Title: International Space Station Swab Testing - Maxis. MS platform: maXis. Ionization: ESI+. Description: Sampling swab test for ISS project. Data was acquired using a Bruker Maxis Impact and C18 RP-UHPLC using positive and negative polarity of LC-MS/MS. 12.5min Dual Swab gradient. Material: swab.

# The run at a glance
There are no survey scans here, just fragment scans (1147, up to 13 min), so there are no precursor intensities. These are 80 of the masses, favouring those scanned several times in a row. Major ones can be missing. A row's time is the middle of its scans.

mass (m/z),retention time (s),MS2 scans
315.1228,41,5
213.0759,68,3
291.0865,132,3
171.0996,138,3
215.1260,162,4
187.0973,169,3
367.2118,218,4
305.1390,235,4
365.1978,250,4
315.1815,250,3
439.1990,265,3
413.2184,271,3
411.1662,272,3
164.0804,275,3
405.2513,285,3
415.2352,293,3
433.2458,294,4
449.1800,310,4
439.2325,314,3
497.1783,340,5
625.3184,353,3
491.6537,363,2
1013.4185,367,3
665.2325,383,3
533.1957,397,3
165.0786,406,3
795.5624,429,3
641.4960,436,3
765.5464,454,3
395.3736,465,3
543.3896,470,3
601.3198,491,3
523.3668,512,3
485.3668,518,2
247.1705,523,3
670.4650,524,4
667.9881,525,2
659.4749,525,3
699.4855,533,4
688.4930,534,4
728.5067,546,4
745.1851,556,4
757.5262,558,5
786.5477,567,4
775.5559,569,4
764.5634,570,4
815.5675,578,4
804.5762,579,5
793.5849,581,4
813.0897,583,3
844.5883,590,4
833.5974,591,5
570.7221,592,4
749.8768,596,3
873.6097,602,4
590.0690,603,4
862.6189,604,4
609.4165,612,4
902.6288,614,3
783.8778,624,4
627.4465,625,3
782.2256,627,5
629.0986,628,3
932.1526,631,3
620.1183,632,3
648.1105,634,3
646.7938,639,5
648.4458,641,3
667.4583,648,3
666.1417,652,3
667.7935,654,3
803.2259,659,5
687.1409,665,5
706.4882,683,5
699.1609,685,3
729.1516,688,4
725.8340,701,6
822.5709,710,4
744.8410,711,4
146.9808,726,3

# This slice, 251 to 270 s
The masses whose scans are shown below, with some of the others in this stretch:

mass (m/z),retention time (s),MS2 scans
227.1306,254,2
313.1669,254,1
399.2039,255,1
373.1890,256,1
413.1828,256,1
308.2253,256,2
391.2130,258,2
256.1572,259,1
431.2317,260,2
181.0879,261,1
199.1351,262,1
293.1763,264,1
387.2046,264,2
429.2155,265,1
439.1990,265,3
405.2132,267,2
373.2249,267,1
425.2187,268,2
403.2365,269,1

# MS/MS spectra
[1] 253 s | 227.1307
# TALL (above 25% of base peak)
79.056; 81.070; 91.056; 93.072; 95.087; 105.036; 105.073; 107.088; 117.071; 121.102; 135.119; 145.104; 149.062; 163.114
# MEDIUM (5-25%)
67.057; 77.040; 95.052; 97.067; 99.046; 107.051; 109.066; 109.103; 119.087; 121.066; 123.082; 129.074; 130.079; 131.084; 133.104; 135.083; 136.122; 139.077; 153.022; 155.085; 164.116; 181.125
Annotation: Likely formula C12H18O4 ([M+H]+, ion C12H19O4+). Confidence 0.93.
Annotated peaks:
  m/z 77.040 C6H5+ loss of C6H14O4
  m/z 79.056 C6H7+ loss of C6H12O4
  m/z 81.070 C6H9+ loss of C6H10O4
  m/z 91.056 C7H7+ loss of C5H12O4
  m/z 95.087 C7H11+ loss of C5H8O4
  m/z 97.067 C6H9O+ loss of C6H10O3
  m/z 99.046 C5H7O2+ loss of C7H12O2
  m/z 105.036 C7H5O+
  m/z 107.088 C8H11+ loss of C4H8O4
  m/z 109.066 C7H9O+ loss of C5H10O3
  m/z 109.103 C8H13+ loss of C4H6O4
  m/z 117.071 C9H9+
  m/z 119.087 C9H11+ loss of C3H8O4
  m/z 121.066 C8H9O+ loss of C4H10O3
  m/z 121.102 C9H13+ loss of C3H6O4
  m/z 123.082 C8H11O+ loss of C4H8O3
  m/z 135.083 C9H11O+ loss of C3H8O3
  m/z 139.077 C8H11O2+ loss of C4H8O2
  m/z 155.085 C12H11+
  m/z 163.114 C11H15O+ loss of CH2O2 + H2O

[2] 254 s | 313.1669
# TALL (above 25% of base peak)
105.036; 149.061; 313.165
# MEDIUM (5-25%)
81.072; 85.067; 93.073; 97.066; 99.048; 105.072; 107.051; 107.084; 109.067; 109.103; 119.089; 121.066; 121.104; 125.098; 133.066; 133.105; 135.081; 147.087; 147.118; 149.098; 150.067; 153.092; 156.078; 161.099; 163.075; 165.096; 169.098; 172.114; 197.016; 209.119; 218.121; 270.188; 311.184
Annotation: Small ions: 125.098 C8H13O+, 109.103 C8H13+, 85.067 C5H9O+. No formula scored well. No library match.

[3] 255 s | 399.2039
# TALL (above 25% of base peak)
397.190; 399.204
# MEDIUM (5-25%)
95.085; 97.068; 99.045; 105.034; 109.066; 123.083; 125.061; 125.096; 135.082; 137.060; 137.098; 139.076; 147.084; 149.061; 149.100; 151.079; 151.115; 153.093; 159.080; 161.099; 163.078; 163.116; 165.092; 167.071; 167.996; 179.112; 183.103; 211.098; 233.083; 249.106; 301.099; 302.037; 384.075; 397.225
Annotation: Small ions: 137.098 C9H13O+. No formula scored well. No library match.

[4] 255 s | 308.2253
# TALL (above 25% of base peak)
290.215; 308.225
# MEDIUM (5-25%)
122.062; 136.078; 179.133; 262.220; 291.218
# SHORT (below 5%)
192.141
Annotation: Likely formula C18H29NO3 ([M+H]+, ion C18H30NO3+). Confidence 1.00. Likely class: Pyridines and derivatives.
Annotated peaks:
  m/z 122.062 C7H8NO+ loss of C11H22O2
  m/z 136.078 C8H10NO+ loss of C10H20O2
  m/z 192.141 C12H18NO+ loss of C6H12O2
  m/z 262.220 C17H28NO+ loss of CH2O2
  m/z 290.215 C18H28NO2+ loss of H2O
  m/z 308.225 precursor

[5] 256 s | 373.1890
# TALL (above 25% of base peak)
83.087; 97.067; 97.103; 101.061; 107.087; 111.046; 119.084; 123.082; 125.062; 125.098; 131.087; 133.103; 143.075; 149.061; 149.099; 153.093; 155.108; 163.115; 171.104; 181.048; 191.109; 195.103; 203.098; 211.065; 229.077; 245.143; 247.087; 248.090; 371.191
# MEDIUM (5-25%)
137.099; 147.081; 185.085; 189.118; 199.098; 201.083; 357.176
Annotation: Small ions: 111.046 C6H7O2+, 107.087 C8H11+, 97.103 C7H13+, 83.087 C6H11+. No formula scored well. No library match.

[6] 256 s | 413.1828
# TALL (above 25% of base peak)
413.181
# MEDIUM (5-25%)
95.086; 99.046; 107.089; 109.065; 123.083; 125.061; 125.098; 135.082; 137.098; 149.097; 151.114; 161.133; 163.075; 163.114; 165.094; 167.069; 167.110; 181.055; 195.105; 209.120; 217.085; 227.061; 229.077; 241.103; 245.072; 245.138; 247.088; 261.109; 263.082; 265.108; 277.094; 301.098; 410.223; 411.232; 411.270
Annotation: Small ions: 151.114 C10H15O+, 137.098 C9H13O+, 125.098 C8H13O+. No formula scored well. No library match.

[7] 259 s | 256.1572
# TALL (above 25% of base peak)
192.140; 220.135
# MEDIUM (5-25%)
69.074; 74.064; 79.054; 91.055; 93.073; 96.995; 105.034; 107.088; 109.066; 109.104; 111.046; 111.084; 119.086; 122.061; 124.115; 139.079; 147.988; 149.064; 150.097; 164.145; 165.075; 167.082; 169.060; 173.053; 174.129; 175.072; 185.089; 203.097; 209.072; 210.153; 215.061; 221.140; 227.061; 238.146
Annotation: Losses from the precursor: H2O to 238.146, 2 H2O to 220.135, CH2O2 + H2O to 192.140, C5H8O4 to 124.115. Tentative formulas, best first: C13H22NO4+, score 0.61. Top candidate: [M+H]+ of C13H21NO4. Under C13H22NO4+: peaks explained: 238.146 C13H20NO3+, 220.135 C13H18NO2+, 192.140 C12H18NO+, 174.129 C12H16N+, 164.145 C11H18N+, 122.061 C7H8NO+, 119.086 C9H11+, 111.046 C6H7O2+, 109.066 C7H9O+, 105.034 C7H5O+, 91.055 C7H7+, 79.054 C6H7+. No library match.

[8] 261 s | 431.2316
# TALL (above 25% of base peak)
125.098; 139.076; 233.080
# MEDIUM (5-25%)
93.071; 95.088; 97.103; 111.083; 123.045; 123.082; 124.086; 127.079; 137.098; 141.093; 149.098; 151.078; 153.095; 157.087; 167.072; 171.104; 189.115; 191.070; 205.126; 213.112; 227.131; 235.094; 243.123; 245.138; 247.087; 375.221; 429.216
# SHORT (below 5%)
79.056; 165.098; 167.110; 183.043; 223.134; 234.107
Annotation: Ion formula probably C21H35O9+. The call may need more than this one scan. Confidence 0.57.
Annotated peaks:
  m/z 79.056 C6H7+
  m/z 93.071 C7H9+
  m/z 97.103 C7H13+
  m/z 111.083 C7H11O+
  m/z 123.045 C7H7O2+
  m/z 123.082 C8H11O+
  m/z 125.098 C8H13O+
  m/z 139.076 C8H11O2+
  m/z 141.093 C8H13O2+
  m/z 149.098 C10H13O+
  m/z 157.087 C8H13O3+
  m/z 167.072 C9H11O3+
  m/z 171.104 C9H15O3+
  m/z 183.043 C12H7O2+
  m/z 189.115 C9H17O4+
  m/z 191.070 C11H11O3+
  m/z 213.112 C11H17O4+
  m/z 223.134 C13H19O3+
  m/z 227.131 C12H19O4+
  m/z 233.080 C13H13O4+
  m/z 243.123 C12H19O5+ loss of C9H16O4
  m/z 245.138 C12H21O5+ loss of C9H14O4

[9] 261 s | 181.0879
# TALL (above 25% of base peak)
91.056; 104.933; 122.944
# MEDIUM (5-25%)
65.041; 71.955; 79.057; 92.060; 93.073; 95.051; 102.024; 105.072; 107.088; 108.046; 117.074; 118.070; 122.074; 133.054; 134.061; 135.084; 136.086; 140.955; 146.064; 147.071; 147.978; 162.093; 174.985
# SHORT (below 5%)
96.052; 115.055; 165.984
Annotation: Losses from the precursor: CH2O2 to 135.084. Small ions: 107.088 C8H11+. No formula scored well. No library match.

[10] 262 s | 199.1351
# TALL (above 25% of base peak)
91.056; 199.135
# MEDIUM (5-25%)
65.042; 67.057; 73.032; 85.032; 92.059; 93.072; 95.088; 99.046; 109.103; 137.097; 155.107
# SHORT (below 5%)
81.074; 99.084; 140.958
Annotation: Small ions: 109.103 C8H13+, 93.072 C7H9+. Tentative formulas, best first: C11H19O3+, score 0.26. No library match.

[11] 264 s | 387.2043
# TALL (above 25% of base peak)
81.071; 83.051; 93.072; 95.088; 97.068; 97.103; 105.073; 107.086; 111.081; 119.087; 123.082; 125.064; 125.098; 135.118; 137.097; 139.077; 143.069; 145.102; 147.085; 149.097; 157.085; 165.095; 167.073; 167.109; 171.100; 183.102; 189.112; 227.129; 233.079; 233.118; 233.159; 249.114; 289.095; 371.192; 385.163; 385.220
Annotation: Ion formula probably C19H31O8+. Another ion of the same compound would help confirm this. Confidence 0.66.
Annotated peaks:
  m/z 81.071 C6H9+
  m/z 83.051 C5H7O+
  m/z 97.103 C7H13+
  m/z 107.086 C8H11+
  m/z 111.081 C7H11O+
  m/z 119.087 C9H11+
  m/z 123.082 C8H11O+
  m/z 125.098 C8H13O+
  m/z 135.118 C10H15+
  m/z 137.097 C9H13O+
  m/z 139.077 C8H11O2+
  m/z 143.069 C7H11O3+
  m/z 145.102 C11H13+
  m/z 149.097 C10H13O+
  m/z 157.085 C8H13O3+
  m/z 167.109 C10H15O2+
  m/z 183.102 C10H15O3+
  m/z 189.112 C9H17O4+ loss of C10H14O4
  m/z 227.129 C12H19O4+ loss of C7H12O4
  m/z 289.095 C12H17O8+ loss of C7H14

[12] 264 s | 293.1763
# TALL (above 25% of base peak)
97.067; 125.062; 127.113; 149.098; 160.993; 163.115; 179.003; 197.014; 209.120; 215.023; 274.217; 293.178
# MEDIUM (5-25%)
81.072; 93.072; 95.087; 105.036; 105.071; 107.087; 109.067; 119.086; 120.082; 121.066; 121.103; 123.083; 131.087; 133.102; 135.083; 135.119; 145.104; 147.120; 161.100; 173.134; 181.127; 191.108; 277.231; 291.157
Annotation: Losses from the precursor: C6H10O4 to 147.120. Small ions: 135.119 C10H15+, 125.062 C7H9O2+, 121.103 C9H13+, 107.087 C8H11+, 97.067 C6H9O+, 95.087 C7H11+, 93.072 C7H9+, 81.072 C6H9+. No formula scored well. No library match.

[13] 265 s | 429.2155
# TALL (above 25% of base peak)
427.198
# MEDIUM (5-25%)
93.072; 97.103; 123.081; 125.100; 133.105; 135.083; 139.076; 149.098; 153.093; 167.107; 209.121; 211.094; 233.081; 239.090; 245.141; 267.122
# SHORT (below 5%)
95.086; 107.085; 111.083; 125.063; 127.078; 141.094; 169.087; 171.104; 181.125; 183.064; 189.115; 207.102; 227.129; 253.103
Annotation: Small ions: 97.103 C7H13+, 93.072 C7H9+. No formula scored well. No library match.

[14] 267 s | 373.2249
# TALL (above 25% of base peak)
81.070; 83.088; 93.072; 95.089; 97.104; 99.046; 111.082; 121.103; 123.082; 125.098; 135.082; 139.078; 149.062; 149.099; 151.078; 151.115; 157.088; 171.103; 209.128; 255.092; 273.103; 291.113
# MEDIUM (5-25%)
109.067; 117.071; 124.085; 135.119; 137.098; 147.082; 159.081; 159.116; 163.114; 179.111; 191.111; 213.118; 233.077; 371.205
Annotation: Small ions: 137.098 C9H13O+, 135.119 C10H15+, 123.082 C8H11O+, 121.103 C9H13+, 109.067 C7H9O+, 99.046 C5H7O2+. No formula scored well. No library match.

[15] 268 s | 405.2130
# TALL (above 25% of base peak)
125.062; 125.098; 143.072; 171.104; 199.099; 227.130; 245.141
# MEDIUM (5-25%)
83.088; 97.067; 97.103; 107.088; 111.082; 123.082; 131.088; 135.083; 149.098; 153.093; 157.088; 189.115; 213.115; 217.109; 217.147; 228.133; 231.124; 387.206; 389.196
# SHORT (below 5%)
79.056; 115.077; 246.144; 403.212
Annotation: Ion formula probably C19H33O9+.
Annotated peaks:
  m/z 79.056 C6H7+
  m/z 97.103 C7H13+
  m/z 111.082 C7H11O+
  m/z 115.077 C6H11O2+
  m/z 123.082 C8H11O+
  m/z 125.062 C7H9O2+
  m/z 125.098 C8H13O+
  m/z 131.088 C10H11+
  m/z 135.083 C9H11O+
  m/z 143.072 C7H11O3+
  m/z 149.098 C10H13O+
  m/z 153.093 C9H13O2+
  m/z 157.088 C8H13O3+
  m/z 171.104 C9H15O3+
  m/z 189.115 C9H17O4+
  m/z 199.099 C10H15O4+
  m/z 213.115 C11H17O4+ loss of C8H16O5
  m/z 217.109 C10H17O5+ loss of C9H16O4
  m/z 227.130 C12H19O4+ loss of C7H14O5
  m/z 231.124 C11H19O5+ loss of C8H14O4
  m/z 245.141 C12H21O5+ loss of C7H12O4
  m/z 387.206 C19H31O8+ loss of H2O

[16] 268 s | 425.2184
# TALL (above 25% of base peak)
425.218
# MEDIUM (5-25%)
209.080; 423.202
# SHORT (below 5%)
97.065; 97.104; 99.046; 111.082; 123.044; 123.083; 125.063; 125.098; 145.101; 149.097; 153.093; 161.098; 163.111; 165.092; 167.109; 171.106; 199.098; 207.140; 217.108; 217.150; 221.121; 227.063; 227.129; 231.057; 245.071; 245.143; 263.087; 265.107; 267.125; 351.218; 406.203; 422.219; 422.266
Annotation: Small ions: 111.082 C7H11O+, 99.046 C5H7O2+. Tentative formulas, best first: C23H29N4O4+, score 0.10. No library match.

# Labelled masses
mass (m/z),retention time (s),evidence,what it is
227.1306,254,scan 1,probably C12H18O4 [M+H]+
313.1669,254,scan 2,not assigned
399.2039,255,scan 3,not assigned
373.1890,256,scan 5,not assigned
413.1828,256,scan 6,not assigned
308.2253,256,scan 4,probably C18H29NO3 [M+H]+
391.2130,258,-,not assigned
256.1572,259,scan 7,not assigned
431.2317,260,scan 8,tentatively C21H35O9+
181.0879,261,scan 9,not assigned
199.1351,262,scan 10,not assigned
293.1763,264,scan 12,not assigned
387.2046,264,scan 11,tentatively C19H31O8+
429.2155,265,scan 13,not assigned
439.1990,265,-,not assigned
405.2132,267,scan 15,tentatively C19H33O9+
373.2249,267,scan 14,not assigned
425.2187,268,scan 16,not assigned
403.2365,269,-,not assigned